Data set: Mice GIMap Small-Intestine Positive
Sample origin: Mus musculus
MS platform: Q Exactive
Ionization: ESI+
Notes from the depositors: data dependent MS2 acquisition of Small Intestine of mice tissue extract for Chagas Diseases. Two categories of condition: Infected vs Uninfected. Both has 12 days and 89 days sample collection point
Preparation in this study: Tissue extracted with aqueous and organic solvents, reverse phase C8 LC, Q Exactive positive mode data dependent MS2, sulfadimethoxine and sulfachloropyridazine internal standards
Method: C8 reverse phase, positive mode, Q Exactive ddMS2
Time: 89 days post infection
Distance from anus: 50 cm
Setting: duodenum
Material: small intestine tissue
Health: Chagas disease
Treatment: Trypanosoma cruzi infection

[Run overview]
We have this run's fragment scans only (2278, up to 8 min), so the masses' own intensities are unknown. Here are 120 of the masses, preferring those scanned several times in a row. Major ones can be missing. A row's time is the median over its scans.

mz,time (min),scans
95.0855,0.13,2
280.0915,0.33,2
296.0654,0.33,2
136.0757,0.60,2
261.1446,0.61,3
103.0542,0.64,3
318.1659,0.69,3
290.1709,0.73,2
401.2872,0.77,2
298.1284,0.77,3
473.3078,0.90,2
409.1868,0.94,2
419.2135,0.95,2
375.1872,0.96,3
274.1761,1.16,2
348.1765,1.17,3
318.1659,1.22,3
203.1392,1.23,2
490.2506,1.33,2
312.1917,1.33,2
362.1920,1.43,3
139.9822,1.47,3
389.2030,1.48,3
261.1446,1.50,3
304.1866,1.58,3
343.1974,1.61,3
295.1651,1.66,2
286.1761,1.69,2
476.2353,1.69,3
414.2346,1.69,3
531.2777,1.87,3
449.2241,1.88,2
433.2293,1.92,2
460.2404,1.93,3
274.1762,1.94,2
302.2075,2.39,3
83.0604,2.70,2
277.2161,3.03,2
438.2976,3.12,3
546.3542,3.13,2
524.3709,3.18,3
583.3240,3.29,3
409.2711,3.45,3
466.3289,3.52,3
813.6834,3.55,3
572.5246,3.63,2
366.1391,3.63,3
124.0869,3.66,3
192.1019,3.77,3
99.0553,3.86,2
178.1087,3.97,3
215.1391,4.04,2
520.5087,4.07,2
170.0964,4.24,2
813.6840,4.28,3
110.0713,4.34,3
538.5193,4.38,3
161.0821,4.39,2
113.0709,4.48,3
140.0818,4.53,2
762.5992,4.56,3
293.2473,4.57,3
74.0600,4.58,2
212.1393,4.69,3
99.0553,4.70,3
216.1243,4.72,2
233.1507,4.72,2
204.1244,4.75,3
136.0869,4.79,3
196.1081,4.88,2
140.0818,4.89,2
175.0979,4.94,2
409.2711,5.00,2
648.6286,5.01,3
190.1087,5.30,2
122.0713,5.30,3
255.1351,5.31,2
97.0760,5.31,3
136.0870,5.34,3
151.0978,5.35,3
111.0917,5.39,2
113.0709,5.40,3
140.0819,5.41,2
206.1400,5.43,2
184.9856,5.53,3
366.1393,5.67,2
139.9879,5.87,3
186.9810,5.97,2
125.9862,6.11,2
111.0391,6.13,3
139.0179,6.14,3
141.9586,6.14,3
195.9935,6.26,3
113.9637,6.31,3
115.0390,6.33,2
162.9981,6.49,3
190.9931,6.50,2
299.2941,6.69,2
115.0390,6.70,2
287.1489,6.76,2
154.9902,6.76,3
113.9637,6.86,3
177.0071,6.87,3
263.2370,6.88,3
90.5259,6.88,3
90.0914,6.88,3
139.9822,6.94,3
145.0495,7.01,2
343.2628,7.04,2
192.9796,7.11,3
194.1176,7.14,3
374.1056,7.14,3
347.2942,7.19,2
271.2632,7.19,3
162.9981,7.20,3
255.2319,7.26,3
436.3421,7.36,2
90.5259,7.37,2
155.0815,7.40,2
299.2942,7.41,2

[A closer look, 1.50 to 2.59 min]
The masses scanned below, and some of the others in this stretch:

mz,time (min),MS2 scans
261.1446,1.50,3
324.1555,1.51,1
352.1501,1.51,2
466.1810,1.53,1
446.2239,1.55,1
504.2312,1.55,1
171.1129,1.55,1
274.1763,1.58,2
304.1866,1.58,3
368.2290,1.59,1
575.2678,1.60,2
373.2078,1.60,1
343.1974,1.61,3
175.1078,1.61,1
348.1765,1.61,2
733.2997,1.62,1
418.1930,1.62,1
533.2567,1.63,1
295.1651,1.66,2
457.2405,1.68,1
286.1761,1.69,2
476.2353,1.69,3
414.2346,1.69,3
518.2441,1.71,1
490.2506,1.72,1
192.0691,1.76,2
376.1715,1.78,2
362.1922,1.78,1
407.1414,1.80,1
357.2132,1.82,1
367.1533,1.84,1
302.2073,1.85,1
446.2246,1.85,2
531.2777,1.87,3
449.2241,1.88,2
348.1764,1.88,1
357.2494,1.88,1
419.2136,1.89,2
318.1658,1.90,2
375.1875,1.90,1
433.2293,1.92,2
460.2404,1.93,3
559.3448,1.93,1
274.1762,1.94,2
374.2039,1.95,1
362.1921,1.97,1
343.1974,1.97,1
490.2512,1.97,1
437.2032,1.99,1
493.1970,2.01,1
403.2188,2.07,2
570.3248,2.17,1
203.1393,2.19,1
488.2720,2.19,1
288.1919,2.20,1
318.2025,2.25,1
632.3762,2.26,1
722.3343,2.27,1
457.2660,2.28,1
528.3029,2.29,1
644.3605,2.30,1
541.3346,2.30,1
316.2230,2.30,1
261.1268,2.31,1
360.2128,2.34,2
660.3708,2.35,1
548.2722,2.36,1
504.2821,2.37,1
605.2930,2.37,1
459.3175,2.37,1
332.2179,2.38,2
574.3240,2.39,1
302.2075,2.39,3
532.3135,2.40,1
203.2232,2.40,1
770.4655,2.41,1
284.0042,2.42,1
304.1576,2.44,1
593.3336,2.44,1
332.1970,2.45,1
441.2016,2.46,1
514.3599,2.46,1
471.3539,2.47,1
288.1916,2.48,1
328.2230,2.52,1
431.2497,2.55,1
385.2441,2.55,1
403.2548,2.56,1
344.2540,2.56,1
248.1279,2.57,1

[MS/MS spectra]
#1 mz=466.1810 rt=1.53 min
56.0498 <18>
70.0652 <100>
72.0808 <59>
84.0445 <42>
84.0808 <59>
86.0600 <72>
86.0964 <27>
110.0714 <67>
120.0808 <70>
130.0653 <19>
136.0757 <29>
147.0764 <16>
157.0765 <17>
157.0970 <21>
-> Candidate ion formulas, none certain: C21H28N3O9+ 0.09. Fragments with one fitting formula: 157.0970 C7H13N2O2+, 157.0765 C10H9N2+, 147.0764 C5H11N2O3+, 136.0757 C8H10NO+, 130.0653 C9H8N+, 120.0808 C8H10N+, 110.0714 C5H8N3+, 86.0964 C5H12N+, 86.0600 C4H8NO+, 84.0808 C5H10N+, 84.0445 C4H6NO+, 72.0808 C4H10N+, 70.0652 C4H8N+, 56.0498 C3H6N+.

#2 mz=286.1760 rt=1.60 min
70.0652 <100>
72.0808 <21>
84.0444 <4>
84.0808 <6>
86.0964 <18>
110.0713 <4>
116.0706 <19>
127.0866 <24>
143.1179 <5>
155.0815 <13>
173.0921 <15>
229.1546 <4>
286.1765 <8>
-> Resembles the [M+H]+ spectrum of diprotin A (CCC(C)C(N)C(=O)N1CCCC1C(=O)NC(C(=O)O)C(C)CC, m/z 342.2387); the precursor differs by -C4H8. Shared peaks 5, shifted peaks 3. Likely C13H23N3O4, observed as [M+H]+. The scaffold is a hypothesis.
Annotated peaks: 286.1765 precursor; 229.1546 C11H21N2O3+ (loss of C2H3NO); 173.0921 C7H13N2O3+; 155.0815 C7H11N2O2+; 127.0866 C6H11N2O+; 116.0706 C5H10NO2+; 86.0964 C5H12N+; 84.0808 C5H10N+; 84.0444 C4H6NO+; 72.0808 C4H10N+; 70.0652 C4H8N+

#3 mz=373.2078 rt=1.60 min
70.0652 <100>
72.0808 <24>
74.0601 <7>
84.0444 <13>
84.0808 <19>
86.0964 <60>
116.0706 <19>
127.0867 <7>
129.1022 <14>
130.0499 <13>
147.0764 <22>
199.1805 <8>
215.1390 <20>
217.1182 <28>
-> Formula C16H28N4O6 ([M+H]+), rings plus double bonds: 5. No structure assigned.
Annotated peaks: 217.1182 C9H17N2O4+; 215.1390 C10H19N2O3+; 199.1805 C11H23N2O+; 147.0764 C5H11N2O3+; 130.0499 C5H8NO3+; 129.1022 C6H13N2O+; 127.0867 C6H11N2O+; 116.0706 C5H10NO2+; 86.0964 C5H12N+; 84.0808 C5H10N+; 84.0444 C4H6NO+; 74.0601 C3H8NO+; 72.0808 C4H10N+; 70.0652 C4H8N+

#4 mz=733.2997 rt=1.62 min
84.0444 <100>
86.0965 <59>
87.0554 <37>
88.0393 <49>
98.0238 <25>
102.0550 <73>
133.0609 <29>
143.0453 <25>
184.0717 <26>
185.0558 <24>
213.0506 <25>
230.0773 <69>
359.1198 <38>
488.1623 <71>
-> Likely formula C28H44N8O15 ([M+H]+, ion C28H45N8O15+). (p = 0.93). Class: Polypeptides.
Annotated peaks: 359.1198 C13H19N4O8+; 230.0773 C8H12N3O5+; 213.0506 C8H9N2O5+; 185.0558 C7H9N2O4+; 184.0717 C7H10N3O3+; 143.0453 C5H7N2O3+; 133.0609 C4H9N2O3+; 102.0550 C4H8NO2+; 98.0238 C4H4NO2+; 88.0393 C3H6NO2+; 87.0554 C3H7N2O+; 86.0965 C5H12N+; 84.0444 C4H6NO+

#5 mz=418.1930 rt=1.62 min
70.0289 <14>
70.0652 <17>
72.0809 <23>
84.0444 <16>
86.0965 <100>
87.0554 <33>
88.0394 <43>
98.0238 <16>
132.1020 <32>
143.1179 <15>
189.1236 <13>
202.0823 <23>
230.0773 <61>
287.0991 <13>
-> Likely formula C16H27N5O8 ([M+H]+, ion C16H28N5O8+). (p = 0.99). Class: Polypeptides.
Structure candidates for C16H27N5O8 [M+H]+, most likely first: 15% CC(C)CC(NC(=O)CNC(=O)C(CC(=O)O)NC(=O)C(N)CC(N)=O)C(=O)O (in silico); 5% CCC(C)C(NC(=O)CNC(=O)C(CC(=O)O)NC(=O)C(N)CC(N)=O)C(=O)O (in silico); 80% other
Annotated peaks: 287.0991 C10H15N4O6+; 230.0773 C8H12N3O5+; 202.0823 C7H12N3O4+; 189.1236 C8H17N2O3+; 143.1179 C7H15N2O+; 132.1020 C6H14NO2+; 98.0238 C4H4NO2+; 88.0394 C3H6NO2+; 87.0554 C3H7N2O+; 86.0965 C5H12N+; 84.0444 C4H6NO+; 72.0809 C4H10N+; 70.0652 C4H8N+; 70.0289 C3H4NO+

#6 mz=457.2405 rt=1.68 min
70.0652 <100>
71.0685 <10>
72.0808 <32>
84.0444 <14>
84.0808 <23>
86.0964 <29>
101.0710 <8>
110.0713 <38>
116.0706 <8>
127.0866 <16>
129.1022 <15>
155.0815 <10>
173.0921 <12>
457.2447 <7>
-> Ion formula probably C19H33N6O7+. This spectrum alone may not be enough to confirm it. (p = 0.60).
Annotated peaks: 457.2447 precursor; 173.0921 C7H13N2O3+; 155.0815 C7H11N2O2+; 129.1022 C6H13N2O+; 127.0866 C6H11N2O+; 116.0706 C5H10NO2+; 110.0713 C5H8N3+; 101.0710 C4H9N2O+; 86.0964 C5H12N+; 84.0808 C5H10N+; 84.0444 C4H6NO+; 72.0808 C4H10N+; 70.0652 C4H8N+

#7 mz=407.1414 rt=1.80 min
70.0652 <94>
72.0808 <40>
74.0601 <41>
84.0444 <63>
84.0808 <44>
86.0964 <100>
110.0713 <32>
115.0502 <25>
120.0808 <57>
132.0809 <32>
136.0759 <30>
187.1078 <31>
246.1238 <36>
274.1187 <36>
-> Candidate ion formulas, none certain: C15H27N4O5S2+ 0.44; C14H23N4O10+ 0.13. Fragments with one fitting formula: 136.0759 C8H10NO+, 132.0809 C9H10N+, 120.0808 C8H10N+, 115.0502 C4H7N2O2+, 110.0713 C5H8N3+, 86.0964 C5H12N+, 84.0808 C5H10N+, 84.0444 C4H6NO+, 74.0601 C3H8NO+, 72.0808 C4H10N+, 70.0652 C4H8N+.

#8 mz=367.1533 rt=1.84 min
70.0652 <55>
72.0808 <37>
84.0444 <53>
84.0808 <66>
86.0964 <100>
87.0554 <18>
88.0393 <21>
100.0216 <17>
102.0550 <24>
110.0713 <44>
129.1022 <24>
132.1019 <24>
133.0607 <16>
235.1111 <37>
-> Candidate ion formulas, none certain: C14H27N2O7S+ 0.60. Assuming C14H27N2O7S+: assigned product ions: 235.1111 C9H19N2O3S+, 133.0607 C4H9N2O3+, 132.1019 C6H14NO2+, 129.1022 C6H13N2O+, 102.0550 C4H8NO2+, 100.0216 C4H6NS+, 88.0393 C3H6NO2+, 87.0554 C3H7N2O+, 86.0964 C5H12N+, 84.0808 C5H10N+, 84.0444 C4H6NO+, 72.0808 C4H10N+, 70.0652 C4H8N+. Precursor loses C5H8O4 to 235.1111.

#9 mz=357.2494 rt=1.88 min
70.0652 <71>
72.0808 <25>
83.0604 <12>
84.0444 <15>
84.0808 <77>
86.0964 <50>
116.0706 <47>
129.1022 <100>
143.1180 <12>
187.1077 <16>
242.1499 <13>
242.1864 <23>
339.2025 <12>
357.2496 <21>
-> Tentatively Lys-Leu-Pro, CC(C)CC(NC(=O)C(N)CCCCN)C(=O)N1CCCC1C(=O)O or a related isomer (C17H32N4O4, [M+H]+). (p = 0.51). Class: Carboxylic acids and derivatives.
Structure candidates for C17H32N4O4 [M+H]+, most likely first: 14% Lys-Leu-Pro, CC(C)CC(NC(=O)C(N)CCCCN)C(=O)N1CCCC1C(=O)O; 14% Lys-Ile-Pro, CCC(C)C(NC(=O)C(N)CCCCN)C(=O)N1CCCC1C(=O)O; 72% other
Annotated peaks: 357.2496 precursor; 242.1864 C12H24N3O2+; 242.1499 C11H20N3O3+; 187.1077 C8H15N2O3+; 143.1180 C7H15N2O+; 129.1022 C6H13N2O+; 116.0706 C5H10NO2+; 86.0964 C5H12N+; 84.0808 C5H10N+; 84.0444 C4H6NO+; 83.0604 C4H7N2+; 72.0808 C4H10N+; 70.0652 C4H8N+

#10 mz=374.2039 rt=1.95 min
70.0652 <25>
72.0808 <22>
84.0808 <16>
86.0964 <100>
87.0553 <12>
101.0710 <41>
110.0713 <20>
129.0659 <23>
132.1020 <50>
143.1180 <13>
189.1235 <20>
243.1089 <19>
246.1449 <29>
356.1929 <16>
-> Likely formula C15H27N5O6 ([M+H]+, ion C15H28N5O6+). (p = 0.98). Class: Polypeptides.
Annotated peaks: 356.1929 C15H26N5O5+ (loss of H2O); 246.1449 C10H20N3O4+; 243.1089 C9H15N4O4+; 189.1235 C8H17N2O3+; 143.1180 C7H15N2O+; 132.1020 C6H14NO2+; 129.0659 C5H9N2O2+; 110.0713 C5H8N3+; 101.0710 C4H9N2O+; 87.0553 C3H7N2O+; 86.0964 C5H12N+; 84.0808 C5H10N+; 72.0808 C4H10N+; 70.0652 C4H8N+

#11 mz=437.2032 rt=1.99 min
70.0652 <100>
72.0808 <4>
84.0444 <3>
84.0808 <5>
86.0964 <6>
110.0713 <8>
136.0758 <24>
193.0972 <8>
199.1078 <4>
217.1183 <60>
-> Likely formula C20H28N4O7 ([M+H]+, ion C20H29N4O7+). (p = 0.98). Class: Polypeptides.
Structure candidates for C20H28N4O7 [M+H]+, most likely first: 19% CC(O)C(NC(=O)C1CCCN1C(=O)C(Cc1ccc(O)cc1)NC(=O)CN)C(=O)O (in silico); 81% other
Annotated peaks: 217.1183 C9H17N2O4+; 199.1078 C9H15N2O3+; 193.0972 C10H13N2O2+; 136.0758 C8H10NO+; 110.0713 C5H8N3+; 86.0964 C5H12N+; 84.0808 C5H10N+; 70.0652 C4H8N+

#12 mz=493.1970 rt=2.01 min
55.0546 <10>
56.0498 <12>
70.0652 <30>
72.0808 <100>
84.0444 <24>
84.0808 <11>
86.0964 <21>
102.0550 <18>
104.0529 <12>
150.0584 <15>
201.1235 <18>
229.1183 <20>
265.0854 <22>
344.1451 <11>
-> Fragments with one fitting formula: 102.0550 C4H8NO2+, 86.0964 C5H12N+, 84.0808 C5H10N+, 84.0444 C4H6NO+, 72.0808 C4H10N+, 70.0652 C4H8N+, 56.0498 C3H6N+, 55.0546 C4H7+.

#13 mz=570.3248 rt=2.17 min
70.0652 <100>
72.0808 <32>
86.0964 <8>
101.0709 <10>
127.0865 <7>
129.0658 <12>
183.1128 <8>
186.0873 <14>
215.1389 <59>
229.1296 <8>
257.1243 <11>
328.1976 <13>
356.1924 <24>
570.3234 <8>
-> Likely formula C25H43N7O8 ([M+H]+, ion C25H44N7O8+). (p = 0.93). Class: Polypeptides.
Structure candidates for C25H43N7O8 [M+H]+, most likely first: 7% CC(N)C(=O)NCC(=O)NCC(=O)NC(C)C(=O)NC(C(=O)N1CCCC1C(=O)NC(C(=O)O)C(C)C)C(C)C (in silico); 3% CC(NC(=O)CN)C(=O)NCC(=O)NC(C)C(=O)NC(C(=O)N1CCCC1C(=O)NC(C(=O)O)C(C)C)C(C)C (in silico); 90% other
Annotated peaks: 570.3234 precursor; 356.1924 C15H26N5O5+; 257.1243 C10H17N4O4+; 229.1296 C9H17N4O3+; 215.1389 C10H19N2O3+; 186.0873 C7H12N3O3+; 183.1128 C9H15N2O2+; 129.0658 C5H9N2O2+; 127.0865 C6H11N2O+; 101.0709 C4H9N2O+; 86.0964 C5H12N+; 72.0808 C4H10N+; 70.0652 C4H8N+

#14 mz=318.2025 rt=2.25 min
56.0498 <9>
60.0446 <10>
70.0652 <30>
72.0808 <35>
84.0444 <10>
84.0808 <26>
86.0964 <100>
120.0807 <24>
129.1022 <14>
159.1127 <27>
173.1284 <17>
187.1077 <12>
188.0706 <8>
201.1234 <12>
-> Likely formula C14H27N3O5 ([M+H]+, ion C14H28N3O5+). (p = 0.94). Class: Carboxylic acids and derivatives.
Annotated peaks: 201.1234 C9H17N2O3+; 187.1077 C8H15N2O3+; 173.1284 C8H17N2O2+; 159.1127 C7H15N2O2+; 129.1022 C6H13N2O+; 120.0807 C8H10N+; 86.0964 C5H12N+; 84.0808 C5H10N+; 84.0444 C4H6NO+; 72.0808 C4H10N+; 70.0652 C4H8N+; 60.0446 C2H6NO+; 56.0498 C3H6N+

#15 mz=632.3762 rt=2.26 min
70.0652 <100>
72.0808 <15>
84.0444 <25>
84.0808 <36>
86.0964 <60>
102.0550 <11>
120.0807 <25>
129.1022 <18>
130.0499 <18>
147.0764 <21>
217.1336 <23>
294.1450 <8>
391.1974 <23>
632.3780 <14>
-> Candidate ion formulas, none certain: C31H50N7O7+ 0.11. Fragments with one fitting formula: 147.0764 C5H11N2O3+, 130.0499 C5H8NO3+, 129.1022 C6H13N2O+, 120.0807 C8H10N+, 102.0550 C4H8NO2+, 86.0964 C5H12N+, 84.0808 C5H10N+, 84.0444 C4H6NO+, 72.0808 C4H10N+, 70.0652 C4H8N+.

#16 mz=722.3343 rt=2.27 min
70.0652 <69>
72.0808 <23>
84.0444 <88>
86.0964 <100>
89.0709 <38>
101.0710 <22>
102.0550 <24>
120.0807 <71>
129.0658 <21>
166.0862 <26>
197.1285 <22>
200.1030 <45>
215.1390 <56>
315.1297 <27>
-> Candidate ion formulas, none certain: C31H52N3O16+ 0.19. Fragments with one fitting formula: 129.0658 C5H9N2O2+, 120.0807 C8H10N+, 102.0550 C4H8NO2+, 101.0710 C4H9N2O+, 89.0709 C3H9N2O+, 86.0964 C5H12N+, 84.0444 C4H6NO+, 72.0808 C4H10N+, 70.0652 C4H8N+.

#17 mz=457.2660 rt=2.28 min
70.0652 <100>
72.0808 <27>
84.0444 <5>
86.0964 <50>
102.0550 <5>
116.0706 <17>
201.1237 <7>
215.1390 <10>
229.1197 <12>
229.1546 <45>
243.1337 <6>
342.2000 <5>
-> Likely formula C21H36N4O7 ([M+H]+, ion C21H37N4O7+). (p = 0.99).
Annotated peaks: 243.1337 C11H19N2O4+; 229.1546 C11H21N2O3+; 215.1390 C10H19N2O3+; 201.1237 C9H17N2O3+; 116.0706 C5H10NO2+; 102.0550 C4H8NO2+; 86.0964 C5H12N+; 84.0444 C4H6NO+; 72.0808 C4H10N+; 70.0652 C4H8N+

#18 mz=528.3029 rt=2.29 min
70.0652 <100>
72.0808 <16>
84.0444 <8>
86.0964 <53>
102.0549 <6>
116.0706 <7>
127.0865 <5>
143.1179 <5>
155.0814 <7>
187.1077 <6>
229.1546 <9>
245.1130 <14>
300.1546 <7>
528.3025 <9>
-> Likely formula C24H41N5O8 ([M+H]+, ion C24H42N5O8+). (p = 0.95).
Annotated peaks: 528.3025 precursor; 300.1546 C13H22N3O5+; 245.1130 C10H17N2O5+; 229.1546 C11H21N2O3+; 187.1077 C8H15N2O3+; 155.0814 C7H11N2O2+; 143.1179 C7H15N2O+; 127.0865 C6H11N2O+; 116.0706 C5H10NO2+; 102.0549 C4H8NO2+; 86.0964 C5H12N+; 84.0444 C4H6NO+; 72.0808 C4H10N+; 70.0652 C4H8N+

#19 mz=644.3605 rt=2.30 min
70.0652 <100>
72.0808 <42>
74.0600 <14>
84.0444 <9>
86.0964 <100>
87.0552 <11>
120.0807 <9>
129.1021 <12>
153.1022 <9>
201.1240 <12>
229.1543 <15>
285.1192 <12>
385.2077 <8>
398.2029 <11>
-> Likely formula C28H49N7O10 ([M+H]+, ion C28H50N7O10+). (p = 0.94).
Annotated peaks: 285.1192 C11H17N4O5+; 229.1543 C11H21N2O3+; 201.1240 C9H17N2O3+; 153.1022 C8H13N2O+; 129.1021 C6H13N2O+; 120.0807 C8H10N+; 87.0552 C3H7N2O+; 86.0964 C5H12N+; 84.0444 C4H6NO+; 74.0600 C3H8NO+; 72.0808 C4H10N+; 70.0652 C4H8N+

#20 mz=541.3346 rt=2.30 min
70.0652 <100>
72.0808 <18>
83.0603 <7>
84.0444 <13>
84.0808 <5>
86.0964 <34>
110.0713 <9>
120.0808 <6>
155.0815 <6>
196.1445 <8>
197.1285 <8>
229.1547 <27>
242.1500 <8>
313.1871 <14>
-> Likely formula C25H44N6O7 ([M+H]+, ion C25H45N6O7+). (p = 0.90). Class: Polypeptides.
Annotated peaks: 313.1871 C14H25N4O4+; 242.1500 C11H20N3O3+; 229.1547 C11H21N2O3+; 197.1285 C10H17N2O2+; 196.1445 C10H18N3O+; 155.0815 C7H11N2O2+; 120.0808 C8H10N+; 110.0713 C5H8N3+; 86.0964 C5H12N+; 84.0808 C5H10N+; 84.0444 C4H6NO+; 83.0603 C4H7N2+; 72.0808 C4H10N+; 70.0652 C4H8N+

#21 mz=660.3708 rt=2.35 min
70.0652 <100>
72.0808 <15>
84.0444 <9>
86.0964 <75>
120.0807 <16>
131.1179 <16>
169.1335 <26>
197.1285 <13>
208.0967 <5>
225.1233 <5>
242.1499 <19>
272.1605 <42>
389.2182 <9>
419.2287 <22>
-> Likely formula C32H49N7O8 ([M+H]+, ion C32H50N7O8+). (p = 0.91). Class: Polypeptides.
Structure candidates for C32H49N7O8 [M+H]+, most likely first: 15% CC(C)CC(N)C(=O)NC(CCC(N)=O)C(=O)NC(Cc1ccccc1)C(=O)N1CCCC1C(=O)NC(C(=O)NCC(=O)O)C(C)C (in silico); 85% other
Annotated peaks: 419.2287 C21H31N4O5+; 272.1605 C12H22N3O4+; 242.1499 C11H20N3O3+; 225.1233 C11H17N2O3+; 208.0967 C11H14NO3+; 197.1285 C10H17N2O2+; 169.1335 C9H17N2O+; 131.1179 C6H15N2O+; 120.0807 C8H10N+; 86.0964 C5H12N+; 84.0444 C4H6NO+; 72.0808 C4H10N+; 70.0652 C4H8N+

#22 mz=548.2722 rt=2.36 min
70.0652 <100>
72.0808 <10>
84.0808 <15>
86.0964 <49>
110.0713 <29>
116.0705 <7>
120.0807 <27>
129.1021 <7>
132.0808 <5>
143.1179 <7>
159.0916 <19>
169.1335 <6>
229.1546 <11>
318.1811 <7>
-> Candidate ion formulas, none certain: C26H38N5O8+ 0.09. Fragments with one fitting formula: 169.1335 C9H17N2O+, 159.0916 C10H11N2+, 143.1179 C7H15N2O+, 132.0808 C9H10N+, 129.1021 C6H13N2O+, 120.0807 C8H10N+, 116.0705 C5H10NO2+, 110.0713 C5H8N3+, 86.0964 C5H12N+, 84.0808 C5H10N+, 72.0808 C4H10N+, 70.0652 C4H8N+.

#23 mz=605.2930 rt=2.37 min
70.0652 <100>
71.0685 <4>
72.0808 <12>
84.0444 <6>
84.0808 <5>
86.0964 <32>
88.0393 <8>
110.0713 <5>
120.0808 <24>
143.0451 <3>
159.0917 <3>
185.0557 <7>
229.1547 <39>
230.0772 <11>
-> Fragments with one fitting formula: 120.0808 C8H10N+, 88.0393 C3H6NO2+, 86.0964 C5H12N+, 84.0444 C4H6NO+, 72.0808 C4H10N+, 70.0652 C4H8N+.

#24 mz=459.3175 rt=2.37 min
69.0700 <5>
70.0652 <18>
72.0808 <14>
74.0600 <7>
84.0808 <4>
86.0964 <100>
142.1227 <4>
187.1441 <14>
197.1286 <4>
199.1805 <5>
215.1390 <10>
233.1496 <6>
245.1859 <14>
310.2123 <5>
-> Likely formula C22H42N4O6 ([M+H]+, ion C22H43N4O6+). (p = 0.95). Class: Polypeptides.
Annotated peaks: 310.2123 C16H28N3O3+; 245.1859 C12H25N2O3+; 233.1496 C10H21N2O4+; 215.1390 C10H19N2O3+; 199.1805 C11H23N2O+; 197.1286 C10H17N2O2+; 187.1441 C9H19N2O2+; 86.0964 C5H12N+; 74.0600 C3H8NO+; 72.0808 C4H10N+; 70.0652 C4H8N+; 69.0700 C5H9+

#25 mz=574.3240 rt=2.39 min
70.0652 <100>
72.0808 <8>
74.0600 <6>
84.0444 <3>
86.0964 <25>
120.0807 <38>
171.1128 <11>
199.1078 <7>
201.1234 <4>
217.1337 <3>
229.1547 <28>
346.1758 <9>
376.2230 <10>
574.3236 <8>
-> Likely formula C29H43N5O7 ([M+H]+, ion C29H44N5O7+). (p = 0.99). Class: Polypeptides.
Annotated peaks: 574.3236 precursor; 376.2230 C20H30N3O4+; 346.1758 C18H24N3O4+; 229.1547 C11H21N2O3+; 199.1078 C9H15N2O3+; 171.1128 C8H15N2O2+; 120.0807 C8H10N+; 86.0964 C5H12N+; 74.0600 C3H8NO+; 72.0808 C4H10N+; 70.0652 C4H8N+

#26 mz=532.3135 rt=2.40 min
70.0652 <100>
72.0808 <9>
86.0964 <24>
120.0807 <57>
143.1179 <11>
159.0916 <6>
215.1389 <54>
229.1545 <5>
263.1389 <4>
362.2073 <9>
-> Likely formula C27H41N5O6 ([M+H]+, ion C27H42N5O6+). (p = 0.97). Class: Polypeptides.
Structure candidates for C27H41N5O6 [M+H]+, most likely first: 18% CCC(C)C(NC(=O)CN)C(=O)NC(Cc1ccccc1)C(=O)N1CCCC1C(=O)NC(C(=O)O)C(C)C (in silico); 82% other
Annotated peaks: 362.2073 C19H28N3O4+; 229.1545 C11H21N2O3+; 215.1389 C10H19N2O3+; 159.0916 C10H11N2+; 143.1179 C7H15N2O+; 120.0807 C8H10N+; 86.0964 C5H12N+; 72.0808 C4H10N+; 70.0652 C4H8N+

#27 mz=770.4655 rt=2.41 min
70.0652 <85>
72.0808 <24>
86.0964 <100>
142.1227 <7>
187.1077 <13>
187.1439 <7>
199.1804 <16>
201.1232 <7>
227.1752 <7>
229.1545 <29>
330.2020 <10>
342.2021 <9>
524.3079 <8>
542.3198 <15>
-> Fragments with one fitting formula: 142.1227 C8H16NO+, 86.0964 C5H12N+, 72.0808 C4H10N+, 70.0652 C4H8N+.

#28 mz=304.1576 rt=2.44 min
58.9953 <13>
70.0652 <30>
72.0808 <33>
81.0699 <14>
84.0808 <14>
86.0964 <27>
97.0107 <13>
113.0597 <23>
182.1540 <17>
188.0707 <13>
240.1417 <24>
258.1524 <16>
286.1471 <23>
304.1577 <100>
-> Likely formula C14H25NO4S ([M+H]+, ion C14H26NO4S+). (p = 0.82).
Structure candidates for C14H25NO4S [M+H]+, most likely first: 19% O=C(O)CCCCCCCCCC1NC(C(=O)O)CS1 (in silico); 3% O=C(O)CCCCCCCC=CCNC(CS)C(=O)O (in silico); 78% other
Annotated peaks: 304.1577 precursor; 286.1471 C14H24NO3S+ (loss of H2O); 258.1524 C13H24NO2S+ (loss of CH2O2); 240.1417 C13H22NOS+ (loss of CH2O2 + H2O); 182.1540 C11H20NO+; 113.0597 C6H9O2+; 97.0107 C5H5S+; 86.0964 C5H12N+; 84.0808 C5H10N+; 81.0699 C6H9+; 72.0808 C4H10N+; 70.0652 C4H8N+; 58.9953 C2H3S+

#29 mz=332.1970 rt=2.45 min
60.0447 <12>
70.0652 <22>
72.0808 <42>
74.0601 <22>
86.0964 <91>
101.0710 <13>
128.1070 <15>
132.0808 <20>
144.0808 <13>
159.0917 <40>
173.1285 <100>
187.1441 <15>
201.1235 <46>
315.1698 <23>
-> Ion formula probably C18H26N3O3+. (p = 0.68). Class: Carboxylic acids and derivatives.
Structure candidates for C18H25N3O3 [M+H]+, most likely first: 9% COC(=O)C(CC(C)C)NC(=O)C(N)Cc1c[nH]c2ccccc12; 4% CCC(C)C(NC(=O)C(N)Cc1c[nH]c2ccccc12)C(=O)OC (in silico); 87% other
Annotated peaks: 315.1698 C18H23N2O3+ (loss of NH3); 201.1235 C9H17N2O3+; 187.1441 C9H19N2O2+; 173.1285 C8H17N2O2+; 159.0917 C10H11N2+; 144.0808 C10H10N+; 132.0808 C9H10N+; 128.1070 C7H14NO+; 101.0710 C4H9N2O+; 86.0964 C5H12N+; 74.0601 C3H8NO+; 72.0808 C4H10N+; 70.0652 C4H8N+; 60.0447 C2H6NO+

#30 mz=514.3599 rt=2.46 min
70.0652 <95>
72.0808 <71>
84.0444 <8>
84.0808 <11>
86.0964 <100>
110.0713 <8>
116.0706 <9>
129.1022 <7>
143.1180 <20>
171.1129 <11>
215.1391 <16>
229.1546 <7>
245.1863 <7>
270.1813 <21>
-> Likely formula C25H47N5O6 ([M+H]+, ion C25H48N5O6+). (p = 0.96).
Annotated peaks: 270.1813 C13H24N3O3+; 245.1863 C12H25N2O3+; 229.1546 C11H21N2O3+; 215.1391 C10H19N2O3+; 171.1129 C8H15N2O2+; 143.1180 C7H15N2O+; 129.1022 C6H13N2O+; 116.0706 C5H10NO2+; 110.0713 C5H8N3+; 86.0964 C5H12N+; 84.0808 C5H10N+; 84.0444 C4H6NO+; 72.0808 C4H10N+; 70.0652 C4H8N+

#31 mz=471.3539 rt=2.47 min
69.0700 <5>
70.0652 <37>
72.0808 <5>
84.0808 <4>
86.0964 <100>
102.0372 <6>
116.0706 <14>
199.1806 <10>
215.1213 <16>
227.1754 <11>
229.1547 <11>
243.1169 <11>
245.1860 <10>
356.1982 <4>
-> Likely formula C24H46N4O5 ([M+H]+, ion C24H47N4O5+). (p = 0.96).
Annotated peaks: 245.1860 C12H25N2O3+; 243.1169 C19H15+; 229.1547 C11H21N2O3+; 227.1754 C12H23N2O2+; 199.1806 C11H23N2O+; 116.0706 C5H10NO2+; 86.0964 C5H12N+; 72.0808 C4H10N+; 70.0652 C4H8N+; 69.0700 C5H9+

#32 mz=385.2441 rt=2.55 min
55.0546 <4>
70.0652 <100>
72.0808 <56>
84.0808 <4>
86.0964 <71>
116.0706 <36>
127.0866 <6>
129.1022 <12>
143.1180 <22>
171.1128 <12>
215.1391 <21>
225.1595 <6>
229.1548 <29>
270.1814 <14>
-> Likely formula C18H32N4O5 ([M+H]+, ion C18H33N4O5+). (p = 0.99).
Annotated peaks: 270.1814 C13H24N3O3+; 229.1548 C11H21N2O3+; 225.1595 C12H21N2O2+; 215.1391 C10H19N2O3+; 171.1128 C8H15N2O2+; 143.1180 C7H15N2O+; 129.1022 C6H13N2O+; 127.0866 C6H11N2O+; 116.0706 C5H10NO2+; 86.0964 C5H12N+; 84.0808 C5H10N+; 72.0808 C4H10N+; 70.0652 C4H8N+; 55.0546 C4H7+

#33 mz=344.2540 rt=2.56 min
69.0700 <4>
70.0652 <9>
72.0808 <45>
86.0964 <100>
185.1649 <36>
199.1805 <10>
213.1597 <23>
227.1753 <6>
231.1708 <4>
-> Composition C17H34N3O4+; not identified further. (p = 1.00). Class: Polypeptides.
Annotated peaks: 227.1753 C12H23N2O2+; 213.1597 C11H21N2O2+; 199.1805 C11H23N2O+; 185.1649 C10H21N2O+; 86.0964 C5H12N+; 72.0808 C4H10N+; 70.0652 C4H8N+

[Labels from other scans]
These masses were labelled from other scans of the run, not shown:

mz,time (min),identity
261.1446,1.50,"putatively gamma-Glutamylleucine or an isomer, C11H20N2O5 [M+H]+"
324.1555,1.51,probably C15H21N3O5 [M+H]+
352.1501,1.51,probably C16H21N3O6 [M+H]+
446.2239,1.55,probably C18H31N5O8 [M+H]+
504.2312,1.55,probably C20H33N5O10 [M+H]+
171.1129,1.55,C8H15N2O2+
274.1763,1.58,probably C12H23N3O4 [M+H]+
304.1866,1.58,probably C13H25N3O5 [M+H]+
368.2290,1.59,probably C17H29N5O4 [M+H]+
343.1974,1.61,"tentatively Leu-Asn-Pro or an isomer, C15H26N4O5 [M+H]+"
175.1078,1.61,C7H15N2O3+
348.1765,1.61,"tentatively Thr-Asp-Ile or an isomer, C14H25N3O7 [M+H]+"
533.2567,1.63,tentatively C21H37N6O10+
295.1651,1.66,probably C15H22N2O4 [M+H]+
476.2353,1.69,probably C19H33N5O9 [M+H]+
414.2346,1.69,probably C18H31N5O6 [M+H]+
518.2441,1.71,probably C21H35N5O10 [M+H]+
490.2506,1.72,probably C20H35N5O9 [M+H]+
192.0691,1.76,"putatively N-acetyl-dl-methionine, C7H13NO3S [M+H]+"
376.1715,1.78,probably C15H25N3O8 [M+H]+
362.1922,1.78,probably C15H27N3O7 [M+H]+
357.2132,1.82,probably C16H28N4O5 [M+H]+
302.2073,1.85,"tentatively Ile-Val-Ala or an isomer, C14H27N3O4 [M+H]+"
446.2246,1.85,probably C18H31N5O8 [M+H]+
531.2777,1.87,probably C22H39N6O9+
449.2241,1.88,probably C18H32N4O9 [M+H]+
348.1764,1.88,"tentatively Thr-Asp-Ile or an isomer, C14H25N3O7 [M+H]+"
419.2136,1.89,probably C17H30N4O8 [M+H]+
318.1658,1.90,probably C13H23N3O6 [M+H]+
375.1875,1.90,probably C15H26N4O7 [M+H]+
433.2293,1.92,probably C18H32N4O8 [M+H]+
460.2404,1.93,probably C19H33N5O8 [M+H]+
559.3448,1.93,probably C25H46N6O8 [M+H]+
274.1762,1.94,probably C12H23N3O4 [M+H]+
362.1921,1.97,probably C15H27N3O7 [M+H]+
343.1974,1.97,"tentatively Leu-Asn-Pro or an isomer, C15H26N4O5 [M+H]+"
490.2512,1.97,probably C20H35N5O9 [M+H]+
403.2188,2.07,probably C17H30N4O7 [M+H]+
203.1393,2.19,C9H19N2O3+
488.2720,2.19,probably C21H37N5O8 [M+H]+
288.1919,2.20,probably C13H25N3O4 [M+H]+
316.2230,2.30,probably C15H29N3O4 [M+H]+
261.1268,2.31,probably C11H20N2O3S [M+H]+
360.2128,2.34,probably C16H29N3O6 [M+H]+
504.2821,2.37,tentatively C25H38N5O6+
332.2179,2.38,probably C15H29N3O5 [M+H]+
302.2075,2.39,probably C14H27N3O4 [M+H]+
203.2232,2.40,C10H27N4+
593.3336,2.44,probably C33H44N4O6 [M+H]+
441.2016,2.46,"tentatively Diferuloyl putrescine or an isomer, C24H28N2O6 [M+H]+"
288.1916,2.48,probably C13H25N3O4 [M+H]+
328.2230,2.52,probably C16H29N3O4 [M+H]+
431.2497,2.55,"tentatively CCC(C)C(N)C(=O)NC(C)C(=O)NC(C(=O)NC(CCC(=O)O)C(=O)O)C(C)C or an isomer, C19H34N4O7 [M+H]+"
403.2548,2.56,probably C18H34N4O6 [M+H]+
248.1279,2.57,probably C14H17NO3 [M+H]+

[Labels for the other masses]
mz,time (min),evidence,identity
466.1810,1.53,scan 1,no label
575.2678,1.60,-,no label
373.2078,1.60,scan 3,probably C16H28N4O6 [M+H]+
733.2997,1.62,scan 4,probably C28H44N8O15 [M+H]+
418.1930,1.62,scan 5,probably C16H27N5O8 [M+H]+
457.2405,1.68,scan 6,tentatively C19H33N6O7+
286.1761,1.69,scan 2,probably C13H23N3O4 [M+H]+
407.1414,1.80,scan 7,no label
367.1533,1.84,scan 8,no label
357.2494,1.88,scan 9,"tentatively Lys-Leu-Pro or an isomer, C17H32N4O4 [M+H]+"
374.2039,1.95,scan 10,probably C15H27N5O6 [M+H]+
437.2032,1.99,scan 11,probably C20H28N4O7 [M+H]+
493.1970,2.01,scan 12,no label
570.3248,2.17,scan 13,probably C25H43N7O8 [M+H]+
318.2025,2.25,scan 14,probably C14H27N3O5 [M+H]+
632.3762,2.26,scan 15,no label
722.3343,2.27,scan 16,no label
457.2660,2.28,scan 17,probably C21H36N4O7 [M+H]+
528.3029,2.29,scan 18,probably C24H41N5O8 [M+H]+
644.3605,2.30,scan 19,probably C28H49N7O10 [M+H]+
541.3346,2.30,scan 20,probably C25H44N6O7 [M+H]+
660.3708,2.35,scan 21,probably C32H49N7O8 [M+H]+
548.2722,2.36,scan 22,no label
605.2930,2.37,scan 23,no label
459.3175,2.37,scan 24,probably C22H42N4O6 [M+H]+
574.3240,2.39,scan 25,probably C29H43N5O7 [M+H]+
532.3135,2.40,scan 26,probably C27H41N5O6 [M+H]+
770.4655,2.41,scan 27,no label
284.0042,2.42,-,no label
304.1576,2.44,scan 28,probably C14H25NO4S [M+H]+
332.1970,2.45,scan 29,tentatively C18H26N3O3+
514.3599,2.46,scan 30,probably C25H47N5O6 [M+H]+
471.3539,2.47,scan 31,probably C24H46N4O5 [M+H]+
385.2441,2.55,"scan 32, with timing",probably [M+H-H2O]+ of the molecule that gives 403.2548 (C18H34N4O6)
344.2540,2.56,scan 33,C17H34N3O4+

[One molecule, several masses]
- At 2.56 min, 2 masses probably come from one molecule, C18H34N4O6: 403.2548 [M+H]+ and 385.2441 [M+H-H2O]+.